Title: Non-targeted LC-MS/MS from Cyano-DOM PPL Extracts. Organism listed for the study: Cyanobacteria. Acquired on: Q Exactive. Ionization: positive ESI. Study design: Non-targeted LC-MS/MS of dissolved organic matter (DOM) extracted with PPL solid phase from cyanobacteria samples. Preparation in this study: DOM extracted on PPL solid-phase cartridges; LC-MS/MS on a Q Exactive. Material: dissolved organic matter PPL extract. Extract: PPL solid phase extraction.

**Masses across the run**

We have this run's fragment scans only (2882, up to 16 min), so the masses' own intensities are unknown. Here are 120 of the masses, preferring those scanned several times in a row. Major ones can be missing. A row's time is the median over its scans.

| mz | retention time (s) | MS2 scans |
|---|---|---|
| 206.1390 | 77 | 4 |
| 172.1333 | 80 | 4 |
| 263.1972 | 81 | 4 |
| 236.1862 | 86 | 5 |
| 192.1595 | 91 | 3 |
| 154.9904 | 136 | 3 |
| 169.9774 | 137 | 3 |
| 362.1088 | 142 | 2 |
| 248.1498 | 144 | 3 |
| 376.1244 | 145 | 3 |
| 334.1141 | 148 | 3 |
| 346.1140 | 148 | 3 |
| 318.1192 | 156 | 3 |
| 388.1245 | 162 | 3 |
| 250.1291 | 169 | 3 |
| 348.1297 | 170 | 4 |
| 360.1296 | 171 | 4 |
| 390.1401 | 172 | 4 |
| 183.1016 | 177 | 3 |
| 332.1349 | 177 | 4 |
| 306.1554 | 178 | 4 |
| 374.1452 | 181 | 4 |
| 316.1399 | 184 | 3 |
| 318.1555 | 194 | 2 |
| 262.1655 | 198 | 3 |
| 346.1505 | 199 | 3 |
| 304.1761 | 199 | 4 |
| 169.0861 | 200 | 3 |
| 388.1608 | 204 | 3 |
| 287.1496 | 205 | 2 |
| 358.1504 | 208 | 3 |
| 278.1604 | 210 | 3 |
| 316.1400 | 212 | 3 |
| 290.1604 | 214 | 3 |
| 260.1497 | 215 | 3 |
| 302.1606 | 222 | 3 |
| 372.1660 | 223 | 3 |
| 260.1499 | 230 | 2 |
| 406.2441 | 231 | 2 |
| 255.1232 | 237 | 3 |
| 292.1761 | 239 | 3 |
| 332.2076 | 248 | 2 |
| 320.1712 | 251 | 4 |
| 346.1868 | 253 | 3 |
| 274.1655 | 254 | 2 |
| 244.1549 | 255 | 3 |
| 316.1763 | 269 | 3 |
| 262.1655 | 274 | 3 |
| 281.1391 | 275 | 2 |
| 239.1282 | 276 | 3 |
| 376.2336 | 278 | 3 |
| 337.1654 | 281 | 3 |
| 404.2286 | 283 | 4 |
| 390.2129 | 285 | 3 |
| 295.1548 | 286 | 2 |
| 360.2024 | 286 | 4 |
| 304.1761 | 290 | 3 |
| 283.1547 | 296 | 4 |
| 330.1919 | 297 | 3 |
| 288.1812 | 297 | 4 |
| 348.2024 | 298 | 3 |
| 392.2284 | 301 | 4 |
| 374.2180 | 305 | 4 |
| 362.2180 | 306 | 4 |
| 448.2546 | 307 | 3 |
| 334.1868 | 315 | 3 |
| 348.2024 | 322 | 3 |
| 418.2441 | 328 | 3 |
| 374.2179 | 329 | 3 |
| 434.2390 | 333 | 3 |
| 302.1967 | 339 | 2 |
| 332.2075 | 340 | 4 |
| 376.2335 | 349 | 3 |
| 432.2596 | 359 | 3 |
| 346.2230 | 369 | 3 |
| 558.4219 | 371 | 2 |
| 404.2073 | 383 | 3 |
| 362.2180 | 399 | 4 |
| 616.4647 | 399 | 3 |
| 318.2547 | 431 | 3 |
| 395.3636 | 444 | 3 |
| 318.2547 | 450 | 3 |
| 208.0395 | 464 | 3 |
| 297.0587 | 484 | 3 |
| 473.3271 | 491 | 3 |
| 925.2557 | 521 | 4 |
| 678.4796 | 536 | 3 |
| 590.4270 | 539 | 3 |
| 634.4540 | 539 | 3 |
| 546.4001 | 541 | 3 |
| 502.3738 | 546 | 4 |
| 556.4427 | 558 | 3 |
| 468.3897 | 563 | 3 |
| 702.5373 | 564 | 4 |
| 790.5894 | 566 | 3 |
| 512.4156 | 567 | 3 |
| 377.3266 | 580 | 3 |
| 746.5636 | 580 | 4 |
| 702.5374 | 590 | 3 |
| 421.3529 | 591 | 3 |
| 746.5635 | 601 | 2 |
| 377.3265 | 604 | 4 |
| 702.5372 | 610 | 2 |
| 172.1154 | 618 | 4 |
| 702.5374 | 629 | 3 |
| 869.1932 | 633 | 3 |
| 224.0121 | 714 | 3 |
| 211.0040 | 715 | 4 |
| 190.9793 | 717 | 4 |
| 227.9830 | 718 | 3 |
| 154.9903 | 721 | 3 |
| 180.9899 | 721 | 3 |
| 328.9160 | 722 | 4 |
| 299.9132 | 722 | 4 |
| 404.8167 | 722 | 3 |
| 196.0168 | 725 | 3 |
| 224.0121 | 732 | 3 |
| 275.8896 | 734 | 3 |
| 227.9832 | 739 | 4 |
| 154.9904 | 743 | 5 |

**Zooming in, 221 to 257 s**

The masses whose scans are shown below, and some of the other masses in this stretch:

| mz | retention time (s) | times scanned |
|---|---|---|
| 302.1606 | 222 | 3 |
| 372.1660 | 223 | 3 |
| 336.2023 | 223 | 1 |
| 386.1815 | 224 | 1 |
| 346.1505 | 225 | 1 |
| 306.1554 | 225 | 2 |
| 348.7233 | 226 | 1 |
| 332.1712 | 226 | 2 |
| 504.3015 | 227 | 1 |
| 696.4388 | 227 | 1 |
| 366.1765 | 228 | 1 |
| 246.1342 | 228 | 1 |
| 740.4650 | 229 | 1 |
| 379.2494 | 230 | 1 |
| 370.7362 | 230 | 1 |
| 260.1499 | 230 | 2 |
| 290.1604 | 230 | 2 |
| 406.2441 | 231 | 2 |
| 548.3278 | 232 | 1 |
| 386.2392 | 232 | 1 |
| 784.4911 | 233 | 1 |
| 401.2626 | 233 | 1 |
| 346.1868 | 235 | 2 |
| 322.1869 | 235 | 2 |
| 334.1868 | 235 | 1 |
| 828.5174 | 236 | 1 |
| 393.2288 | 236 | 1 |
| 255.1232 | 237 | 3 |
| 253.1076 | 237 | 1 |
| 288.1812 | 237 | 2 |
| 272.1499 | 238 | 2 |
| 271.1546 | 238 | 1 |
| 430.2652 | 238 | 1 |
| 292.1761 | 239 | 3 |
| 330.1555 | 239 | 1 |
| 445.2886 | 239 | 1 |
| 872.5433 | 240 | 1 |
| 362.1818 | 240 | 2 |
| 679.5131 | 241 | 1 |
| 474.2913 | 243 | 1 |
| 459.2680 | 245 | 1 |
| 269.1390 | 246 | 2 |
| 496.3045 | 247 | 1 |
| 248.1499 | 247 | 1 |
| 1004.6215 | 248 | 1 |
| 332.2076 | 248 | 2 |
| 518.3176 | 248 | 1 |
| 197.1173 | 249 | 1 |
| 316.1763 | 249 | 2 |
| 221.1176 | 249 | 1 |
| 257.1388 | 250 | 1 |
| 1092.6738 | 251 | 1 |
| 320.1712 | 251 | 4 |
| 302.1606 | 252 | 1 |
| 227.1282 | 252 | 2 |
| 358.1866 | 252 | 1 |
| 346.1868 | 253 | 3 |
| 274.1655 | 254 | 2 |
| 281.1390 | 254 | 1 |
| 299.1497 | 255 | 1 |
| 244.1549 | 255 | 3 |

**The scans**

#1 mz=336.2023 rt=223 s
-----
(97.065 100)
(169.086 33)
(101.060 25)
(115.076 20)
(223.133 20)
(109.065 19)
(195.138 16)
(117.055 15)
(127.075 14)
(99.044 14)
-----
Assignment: Ion C15H30NO7+, likely [M+NH4]+ of C15H26O7; structure open.
Annotated peaks:
- m/z 97.065 C6H9O+
- m/z 99.044 C5H7O2+
- m/z 101.060 C5H9O2+
- m/z 109.065 C7H9O+
- m/z 115.076 C6H11O2+
- m/z 117.055 C5H9O3+
- m/z 127.075 C7H11O2+
- m/z 169.086 C9H13O3+
- m/z 195.138 C12H19O2+
- m/z 223.133 C13H19O3+

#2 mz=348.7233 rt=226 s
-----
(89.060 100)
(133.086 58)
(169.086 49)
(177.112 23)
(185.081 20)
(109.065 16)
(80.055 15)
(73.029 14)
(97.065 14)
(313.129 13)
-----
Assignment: Small ions: 89.060 C4H9O2+, 73.029 C3H5O2+. Formula: undetermined. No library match.

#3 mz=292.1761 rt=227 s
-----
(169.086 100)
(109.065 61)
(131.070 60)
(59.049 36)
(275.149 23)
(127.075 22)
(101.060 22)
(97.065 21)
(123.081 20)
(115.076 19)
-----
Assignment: Ion C13H26NO6+, likely [M+NH4]+ of C13H22O6; structure open.
Annotated peaks:
- m/z 59.049 C3H7O+
- m/z 97.065 C6H9O+
- m/z 101.060 C5H9O2+
- m/z 109.065 C7H9O+
- m/z 115.076 C6H11O2+
- m/z 123.081 C8H11O+
- m/z 127.075 C7H11O2+
- m/z 131.070 C6H11O3+
- m/z 275.149 C13H23O6+

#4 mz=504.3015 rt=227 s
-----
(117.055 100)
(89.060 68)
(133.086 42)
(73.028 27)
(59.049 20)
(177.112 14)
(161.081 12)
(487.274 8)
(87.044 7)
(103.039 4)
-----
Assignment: Likely COC(=O)COCCOCCOCCOCCOCCOCCOCCOCCOCCO (C21H42O12, [M+NH4]+). Class: Carboxylic acids and derivatives.
Candidates for C21H42O12 [M+NH4]+, with the chance of each:
- 0.77 COC(=O)COCCOCCOCCOCCOCCOCCOCCOCCOCCO
- 0.23 not listed
Annotated peaks:
- m/z 59.049 C3H7O+
- m/z 73.028 C3H5O2+
- m/z 87.044 C4H7O2+
- m/z 89.060 C4H9O2+ (piece *CCOCCO)
- m/z 103.039 C4H7O3+
- m/z 117.055 C5H9O3+
- m/z 133.086 C6H13O3+ (piece *CCOCCOCCO)
- m/z 161.081 C7H13O4+
- m/z 177.112 C8H17O4+ (piece *CCOCCOCCOCCO)
- m/z 487.274 C21H43O12+

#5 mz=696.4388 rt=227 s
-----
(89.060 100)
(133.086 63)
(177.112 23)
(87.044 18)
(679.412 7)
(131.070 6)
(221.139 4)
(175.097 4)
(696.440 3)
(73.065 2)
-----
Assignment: Likely HO-PEG15-OH, OCCOCCOCCOCCOCCOCCOCCOCCOCCOCCOCCOCCOCCOCCOCCO (C30H62O16, [M+NH4]+). Class: Organooxygen compounds.
Candidates for C30H62O16 [M+NH4]+, with the chance of each:
- 0.89 HO-PEG15-OH, OCCOCCOCCOCCOCCOCCOCCOCCOCCOCCOCCOCCOCCOCCOCCO
- 0.11 not listed
Annotated peaks:
- m/z 87.044 C4H7O2+
- m/z 89.060 C4H9O2+ (piece *CCOCCO)
- m/z 131.070 C6H11O3+
- m/z 133.086 C6H13O3+ (piece *CCOCCOCCO)
- m/z 177.112 C8H17O4+ (piece *CCOCCOCCOCCO)
- m/z 679.412 C30H63O16+
- m/z 696.440 precursor

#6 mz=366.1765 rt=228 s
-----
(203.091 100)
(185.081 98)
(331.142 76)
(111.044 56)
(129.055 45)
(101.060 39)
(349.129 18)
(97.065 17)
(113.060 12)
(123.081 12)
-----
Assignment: Ion C15H28NO9+, likely [M+NH4]+ of C15H24O9; structure open.
Candidates for C15H24O9 [M+NH4]+, with the chance of each:
- 0.30 O=C(O)CCCCC(=O)OCC(CO)OC(=O)CCCCC(=O)O
- 0.10 O=C(O)CCCCC(=O)OCC(O)COC(=O)CCCCC(=O)O (in silico)
- 0.60 not listed
Annotated peaks:
- m/z 97.065 C6H9O+
- m/z 101.060 C5H9O2+
- m/z 111.044 C6H7O2+
- m/z 113.060 C6H9O2+
- m/z 123.081 C8H11O+
- m/z 129.055 C6H9O3+
- m/z 185.081 C9H13O4+
- m/z 203.091 C9H15O5+

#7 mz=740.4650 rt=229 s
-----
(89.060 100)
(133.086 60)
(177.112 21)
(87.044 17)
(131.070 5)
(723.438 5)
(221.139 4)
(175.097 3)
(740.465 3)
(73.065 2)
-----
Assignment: Likely HO-PEG16-OH, OCCOCCOCCOCCOCCOCCOCCOCCOCCOCCOCCOCCOCCOCCOCCOCCO (C32H66O17, [M+NH4]+). Class: Organooxygen compounds.
Candidates for C32H66O17 [M+NH4]+, with the chance of each:
- 0.84 HO-PEG16-OH, OCCOCCOCCOCCOCCOCCOCCOCCOCCOCCOCCOCCOCCOCCOCCOCCO
- 0.16 not listed
Annotated peaks:
- m/z 87.044 C4H7O2+
- m/z 89.060 C4H9O2+ (piece *CCOCCO)
- m/z 131.070 C6H11O3+
- m/z 133.086 C6H13O3+ (piece *CCOCCOCCO)
- m/z 177.112 C8H17O4+ (piece *CCOCCOCCOCCO)
- m/z 221.139 C10H21O5+ (piece *CCOCCOCCOCCOCCO)
- m/z 723.438 C32H67O17+
- m/z 740.465 precursor

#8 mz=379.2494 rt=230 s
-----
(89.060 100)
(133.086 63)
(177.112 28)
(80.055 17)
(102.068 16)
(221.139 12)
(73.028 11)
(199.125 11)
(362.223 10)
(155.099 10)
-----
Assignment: Tentative composition C22H35O5+.
Annotated peaks:
- m/z 73.028 C3H5O2+

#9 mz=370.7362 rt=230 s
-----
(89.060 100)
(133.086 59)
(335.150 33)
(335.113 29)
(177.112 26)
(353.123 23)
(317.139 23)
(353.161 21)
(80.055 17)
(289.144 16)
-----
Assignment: Small ions: 89.060 C4H9O2+. Formula: undetermined. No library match.

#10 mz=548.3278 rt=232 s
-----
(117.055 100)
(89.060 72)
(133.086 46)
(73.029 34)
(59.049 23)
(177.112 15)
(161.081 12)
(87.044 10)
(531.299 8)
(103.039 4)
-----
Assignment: Likely COC(=O)COCCOCCOCCOCCOCCOCCOCCOCCOCCOCCO (C23H46O13, [M+NH4]+). Class: Carboxylic acids and derivatives.
Candidates for C23H46O13 [M+NH4]+, with the chance of each:
- 0.71 COC(=O)COCCOCCOCCOCCOCCOCCOCCOCCOCCOCCO
- 0.04 O=C(O)CCOCCOCCOCCOCCOCCOCCOCCOCCOCCOCCO
- 0.25 not listed
Annotated peaks:
- m/z 59.049 C3H7O+
- m/z 73.029 C3H5O2+
- m/z 87.044 C4H7O2+
- m/z 89.060 C4H9O2+ (piece *CCOCCO)
- m/z 103.039 C4H7O3+
- m/z 117.055 C5H9O3+
- m/z 133.086 C6H13O3+ (piece *CCOCCOCCO)
- m/z 161.081 C7H13O4+
- m/z 177.112 C8H17O4+ (piece *CCOCCOCCOCCO)
- m/z 531.299 C23H47O13+

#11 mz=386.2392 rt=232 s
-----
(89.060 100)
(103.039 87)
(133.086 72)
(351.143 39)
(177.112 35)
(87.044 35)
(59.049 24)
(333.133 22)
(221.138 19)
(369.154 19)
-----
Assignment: Ion C16H36NO9+, likely [M+NH4]+ of C16H32O9; structure open.
Annotated peaks:
- m/z 59.049 C3H7O+
- m/z 87.044 C4H7O2+
- m/z 89.060 C4H9O2+
- m/z 103.039 C4H7O3+
- m/z 133.086 C6H13O3+
- m/z 177.112 C8H17O4+
- m/z 221.138 C10H21O5+

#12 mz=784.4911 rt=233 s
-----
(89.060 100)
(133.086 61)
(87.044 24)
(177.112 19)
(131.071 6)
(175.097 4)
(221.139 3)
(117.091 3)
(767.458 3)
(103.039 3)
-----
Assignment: Likely HO-PEG17-OH, OCCOCCOCCOCCOCCOCCOCCOCCOCCOCCOCCOCCOCCOCCOCCOCCOCCO (C34H70O18, [M+NH4]+). Class: Organooxygen compounds.
Candidates for C34H70O18 [M+NH4]+, with the chance of each:
- 0.87 HO-PEG17-OH, OCCOCCOCCOCCOCCOCCOCCOCCOCCOCCOCCOCCOCCOCCOCCOCCOCCO
- 0.13 not listed
Annotated peaks:
- m/z 87.044 C4H7O2+
- m/z 89.060 C4H9O2+ (piece *CCOCCO)
- m/z 131.071 C6H11O3+
- m/z 133.086 C6H13O3+ (piece *CCOCCOCCO)
- m/z 177.112 C8H17O4+ (piece *CCOCCOCCOCCO)

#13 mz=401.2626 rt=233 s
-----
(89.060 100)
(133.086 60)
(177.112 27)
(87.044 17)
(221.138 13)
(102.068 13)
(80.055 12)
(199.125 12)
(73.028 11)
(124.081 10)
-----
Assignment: Small ions: 89.060 C4H9O2+, 87.044 C4H7O2+, 73.028 C3H5O2+. Formula: undetermined. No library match.

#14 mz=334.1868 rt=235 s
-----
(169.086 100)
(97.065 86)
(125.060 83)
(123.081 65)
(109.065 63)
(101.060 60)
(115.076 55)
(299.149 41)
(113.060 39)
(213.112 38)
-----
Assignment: Ion C15H28NO7+, likely [M+NH4]+ of C15H24O7; structure open. This scan alone may not settle the call.
Annotated peaks:
- m/z 97.065 C6H9O+
- m/z 101.060 C5H9O2+
- m/z 109.065 C7H9O+
- m/z 113.060 C6H9O2+
- m/z 115.076 C6H11O2+
- m/z 123.081 C8H11O+
- m/z 125.060 C7H9O2+
- m/z 169.086 C9H13O3+
- m/z 213.112 C11H17O4+
- m/z 299.149 C15H23O6+

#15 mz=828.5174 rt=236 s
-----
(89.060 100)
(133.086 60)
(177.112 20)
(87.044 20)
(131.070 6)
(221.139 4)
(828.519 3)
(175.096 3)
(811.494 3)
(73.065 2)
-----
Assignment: Likely OCCOCCOCCOCCOCCOCCOCCOCCOCCOCCOCCOCCOCCOCCOCCOCCOCCOCCO (C36H74O19, [M+NH4]+). Class: Organooxygen compounds.
Candidates for C36H74O19 [M+NH4]+, with the chance of each:
- 0.70 OCCOCCOCCOCCOCCOCCOCCOCCOCCOCCOCCOCCOCCOCCOCCOCCOCCOCCO
- 0.30 not listed
Annotated peaks:
- m/z 87.044 C4H7O2+
- m/z 89.060 C4H9O2+ (piece *CCOCCO)
- m/z 131.070 C6H11O3+
- m/z 133.086 C6H13O3+ (piece *CCOCCOCCO)
- m/z 177.112 C8H17O4+ (piece *CCOCCOCCOCCO)
- m/z 221.139 C10H21O5+ (piece *CCOCCOCCOCCOCCO)
- m/z 828.519 precursor

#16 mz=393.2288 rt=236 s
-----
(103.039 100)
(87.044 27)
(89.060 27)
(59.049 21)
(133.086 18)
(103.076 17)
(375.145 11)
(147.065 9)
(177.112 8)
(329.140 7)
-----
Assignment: Small ions: 103.039 C4H7O3+, 89.060 C4H9O2+, 87.044 C4H7O2+, 59.049 C3H7O+. Formula candidates: C22H33O6+ 0.49. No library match.

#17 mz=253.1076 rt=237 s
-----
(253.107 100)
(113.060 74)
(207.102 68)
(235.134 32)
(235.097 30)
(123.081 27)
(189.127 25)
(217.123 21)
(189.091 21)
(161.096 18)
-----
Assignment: Ion C13H17O5+, likely [M+H]+ of C13H16O5; structure open.
Annotated peaks:
- m/z 113.060 C6H9O2+
- m/z 123.081 C8H11O+
- m/z 161.096 C11H13O+
- m/z 189.091 C12H13O2+
- m/z 207.102 C12H15O3+
- m/z 235.097 C13H15O4+
- m/z 253.107 precursor

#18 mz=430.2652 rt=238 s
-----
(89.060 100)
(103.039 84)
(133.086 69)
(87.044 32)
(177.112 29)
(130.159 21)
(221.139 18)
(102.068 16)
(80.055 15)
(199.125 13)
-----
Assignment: Tentative composition C18H40NO10+.
Annotated peaks:
- m/z 87.044 C4H7O2+
- m/z 89.060 C4H9O2+
- m/z 103.039 C4H7O3+
- m/z 133.086 C6H13O3+
- m/z 177.112 C8H17O4+
- m/z 221.139 C10H21O5+

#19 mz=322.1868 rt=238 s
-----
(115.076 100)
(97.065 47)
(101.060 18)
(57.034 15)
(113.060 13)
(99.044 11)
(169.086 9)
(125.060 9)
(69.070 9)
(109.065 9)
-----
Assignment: Ion C14H28NO7+, likely [M+NH4]+ of C14H24O7; structure open.
Annotated peaks:
- m/z 57.034 C3H5O+
- m/z 69.070 C5H9+
- m/z 97.065 C6H9O+
- m/z 99.044 C5H7O2+
- m/z 101.060 C5H9O2+
- m/z 109.065 C7H9O+
- m/z 113.060 C6H9O2+
- m/z 115.076 C6H11O2+
- m/z 125.060 C7H9O2+
- m/z 169.086 C9H13O3+

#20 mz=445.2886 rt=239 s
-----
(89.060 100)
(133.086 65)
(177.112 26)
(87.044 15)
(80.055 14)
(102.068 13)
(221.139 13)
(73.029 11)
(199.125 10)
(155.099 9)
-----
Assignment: Small ions: 89.060 C4H9O2+, 87.044 C4H7O2+, 73.029 C3H5O2+. Formula: undetermined. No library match.

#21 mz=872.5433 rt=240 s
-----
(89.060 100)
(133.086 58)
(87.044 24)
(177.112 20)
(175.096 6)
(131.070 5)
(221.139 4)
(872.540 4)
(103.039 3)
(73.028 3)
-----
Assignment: Likely OCCOCCOCCOCCOCCOCCOCCOCCOCCOCCOCCOCCOCCOCCOCCOCCOCCOCCOCCO (C38H78O20, [M+NH4]+). Class: Organooxygen compounds.
Candidates for C38H78O20 [M+NH4]+, with the chance of each:
- 0.73 OCCOCCOCCOCCOCCOCCOCCOCCOCCOCCOCCOCCOCCOCCOCCOCCOCCOCCOCCO
- 0.27 not listed
Annotated peaks:
- m/z 87.044 C4H7O2+
- m/z 89.060 C4H9O2+ (piece *CCOCCO)
- m/z 131.070 C6H11O3+
- m/z 133.086 C6H13O3+ (piece *CCOCCOCCO)
- m/z 175.096 C8H15O4+
- m/z 177.112 C8H17O4+ (piece *CCOCCOCCOCCO)
- m/z 221.139 C10H21O5+ (piece *CCOCCOCCOCCOCCO)
- m/z 872.540 precursor

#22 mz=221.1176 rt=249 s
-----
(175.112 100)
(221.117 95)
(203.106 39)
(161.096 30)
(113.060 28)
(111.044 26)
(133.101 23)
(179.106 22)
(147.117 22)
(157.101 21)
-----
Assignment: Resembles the [M+H]+ spectrum of Terrecyclic Acid (C=C1C(=O)CC2C3CCC(C(=O)O)C12CC3(C)C, m/z 249.1485); the precursor differs by -C2H4. So [M+H]+ of C13H16O3. The link is tentative.
Annotated peaks:
- m/z 133.101 C10H13+
- m/z 147.117 C11H15+
- m/z 157.101 C12H13+
- m/z 161.096 C11H13O+
- m/z 175.112 C12H15O+
- m/z 179.106 C11H15O2+
- m/z 203.106 C13H15O2+
- m/z 221.117 precursor

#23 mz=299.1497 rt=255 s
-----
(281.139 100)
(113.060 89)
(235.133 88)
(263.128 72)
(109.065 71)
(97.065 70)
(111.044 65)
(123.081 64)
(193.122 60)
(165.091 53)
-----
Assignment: Composition C15H23O6+; not identified further.
Annotated peaks:
- m/z 97.065 C6H9O+
- m/z 109.065 C7H9O+
- m/z 111.044 C6H7O2+
- m/z 113.060 C6H9O2+
- m/z 123.081 C8H11O+
- m/z 165.091 C10H13O2+
- m/z 193.122 C12H17O2+
- m/z 235.133 C14H19O3+
- m/z 263.128 C15H19O4+
- m/z 281.139 C15H21O5+

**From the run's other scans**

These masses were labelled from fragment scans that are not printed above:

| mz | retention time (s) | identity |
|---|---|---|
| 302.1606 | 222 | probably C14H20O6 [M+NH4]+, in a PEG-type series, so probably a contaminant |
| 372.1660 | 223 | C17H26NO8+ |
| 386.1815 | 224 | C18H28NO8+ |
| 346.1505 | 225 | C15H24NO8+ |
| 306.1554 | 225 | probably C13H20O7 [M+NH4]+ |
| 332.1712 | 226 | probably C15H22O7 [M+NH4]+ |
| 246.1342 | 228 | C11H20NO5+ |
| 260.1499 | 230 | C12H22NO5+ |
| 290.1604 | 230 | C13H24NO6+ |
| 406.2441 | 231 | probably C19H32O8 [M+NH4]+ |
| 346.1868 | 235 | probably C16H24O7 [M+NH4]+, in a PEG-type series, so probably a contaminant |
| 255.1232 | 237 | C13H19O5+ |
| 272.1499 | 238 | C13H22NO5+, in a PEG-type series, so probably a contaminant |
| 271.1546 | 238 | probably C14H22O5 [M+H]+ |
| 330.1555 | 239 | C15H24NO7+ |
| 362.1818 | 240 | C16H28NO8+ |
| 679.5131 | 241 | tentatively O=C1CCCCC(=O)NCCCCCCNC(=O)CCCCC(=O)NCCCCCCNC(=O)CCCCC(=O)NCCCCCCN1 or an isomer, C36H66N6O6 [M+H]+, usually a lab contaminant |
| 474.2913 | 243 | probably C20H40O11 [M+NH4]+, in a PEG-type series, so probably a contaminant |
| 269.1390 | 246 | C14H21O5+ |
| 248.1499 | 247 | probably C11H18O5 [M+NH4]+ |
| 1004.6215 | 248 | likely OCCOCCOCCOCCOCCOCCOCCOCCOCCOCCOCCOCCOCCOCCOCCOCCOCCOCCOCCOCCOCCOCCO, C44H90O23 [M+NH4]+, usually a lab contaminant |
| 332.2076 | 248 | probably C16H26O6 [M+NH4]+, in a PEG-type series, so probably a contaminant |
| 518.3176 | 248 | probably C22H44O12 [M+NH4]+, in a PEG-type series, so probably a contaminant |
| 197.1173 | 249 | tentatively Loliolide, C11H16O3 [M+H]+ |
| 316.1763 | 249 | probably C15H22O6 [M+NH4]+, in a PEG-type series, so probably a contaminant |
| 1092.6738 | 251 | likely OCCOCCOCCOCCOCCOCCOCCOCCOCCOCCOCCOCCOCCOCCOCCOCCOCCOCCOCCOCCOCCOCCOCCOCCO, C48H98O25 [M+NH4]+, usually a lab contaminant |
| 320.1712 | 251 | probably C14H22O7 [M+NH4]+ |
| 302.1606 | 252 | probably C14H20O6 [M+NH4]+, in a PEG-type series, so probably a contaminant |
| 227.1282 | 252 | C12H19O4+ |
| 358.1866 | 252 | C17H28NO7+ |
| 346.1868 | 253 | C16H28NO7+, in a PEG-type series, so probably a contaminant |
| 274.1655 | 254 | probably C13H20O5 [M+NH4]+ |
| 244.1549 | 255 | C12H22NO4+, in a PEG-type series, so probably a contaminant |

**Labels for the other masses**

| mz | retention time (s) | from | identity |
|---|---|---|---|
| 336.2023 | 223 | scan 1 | probably C15H26O7 [M+NH4]+ |
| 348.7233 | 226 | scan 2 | unknown |
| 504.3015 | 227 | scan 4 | likely COC(=O)COCCOCCOCCOCCOCCOCCOCCOCCOCCO, C21H42O12 [M+NH4]+, usually a lab contaminant |
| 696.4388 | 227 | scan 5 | likely HO-PEG15-OH, C30H62O16 [M+NH4]+, usually a lab contaminant |
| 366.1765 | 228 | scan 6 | probably C15H24O9 [M+NH4]+ |
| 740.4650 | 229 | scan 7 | likely HO-PEG16-OH, C32H66O17 [M+NH4]+, usually a lab contaminant |
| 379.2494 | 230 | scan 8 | tentatively C22H35O5+, in a PEG-type series, so probably a contaminant |
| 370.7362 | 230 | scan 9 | unknown |
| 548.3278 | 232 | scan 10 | likely COC(=O)COCCOCCOCCOCCOCCOCCOCCOCCOCCOCCO, C23H46O13 [M+NH4]+, usually a lab contaminant |
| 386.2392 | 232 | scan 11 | probably C16H32O9 [M+NH4]+, in a PEG-type series, so probably a contaminant |
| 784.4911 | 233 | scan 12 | likely HO-PEG17-OH, C34H70O18 [M+NH4]+, usually a lab contaminant |
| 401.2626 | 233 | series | probably a PEG-type polymer or detergent, one of a series 44.026 Da apart in neutral mass |
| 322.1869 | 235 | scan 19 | probably C14H24O7 [M+NH4]+ |
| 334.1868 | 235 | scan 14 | probably C15H24O7 [M+NH4]+ |
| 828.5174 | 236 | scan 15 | likely OCCOCCOCCOCCOCCOCCOCCOCCOCCOCCOCCOCCOCCOCCOCCOCCOCCOCCO, C36H74O19 [M+NH4]+, usually a lab contaminant |
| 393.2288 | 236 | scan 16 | unknown |
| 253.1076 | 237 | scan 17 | probably C13H16O5 [M+H]+ |
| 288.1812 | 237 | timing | probably [M+NH4]+ of the molecule that gives 271.1546 (C14H22O5) |
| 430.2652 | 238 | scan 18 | tentatively C18H40NO10+, in a PEG-type series, so probably a contaminant |
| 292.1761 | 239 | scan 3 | probably C13H22O6 [M+NH4]+ |
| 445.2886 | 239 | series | probably a PEG-type polymer or detergent, one of a series 44.026 Da apart in neutral mass |
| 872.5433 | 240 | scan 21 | likely OCCOCCOCCOCCOCCOCCOCCOCCOCCOCCOCCOCCOCCOCCOCCOCCOCCOCCOCCO, C38H78O20 [M+NH4]+, usually a lab contaminant |
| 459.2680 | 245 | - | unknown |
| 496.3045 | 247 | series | probably a PEG-type polymer or detergent, one of a series 44.026 Da apart in neutral mass |
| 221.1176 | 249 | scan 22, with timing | probably [M+H-2H2O]+ of the molecule that gives 274.1655 (C13H20O5) |
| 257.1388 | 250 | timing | probably [M+H]+ of the molecule that gives 274.1655 (C13H20O5) |
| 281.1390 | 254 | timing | probably [M+H-H2O]+ of the molecule that gives 316.1763 (C15H22O6), in a PEG-type series, so probably a contaminant |
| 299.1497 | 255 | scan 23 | C15H23O6+ |

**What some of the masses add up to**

- At 238 s, 2 masses probably come from one molecule, C14H22O5: 271.1546 [M+H]+ and 288.1812 [M+NH4]+.
- At 249 s, 2 masses probably come from one molecule, C15H22O6, in a PEG-type series, so probably a contaminant: 316.1763 [M+NH4]+ and 281.1390 [M+H-H2O]+.
- At 254 s, 3 masses probably come from one molecule, C13H20O5: 274.1655 [M+NH4]+, 257.1388 [M+H]+ and 221.1176 [M+H-2H2O]+.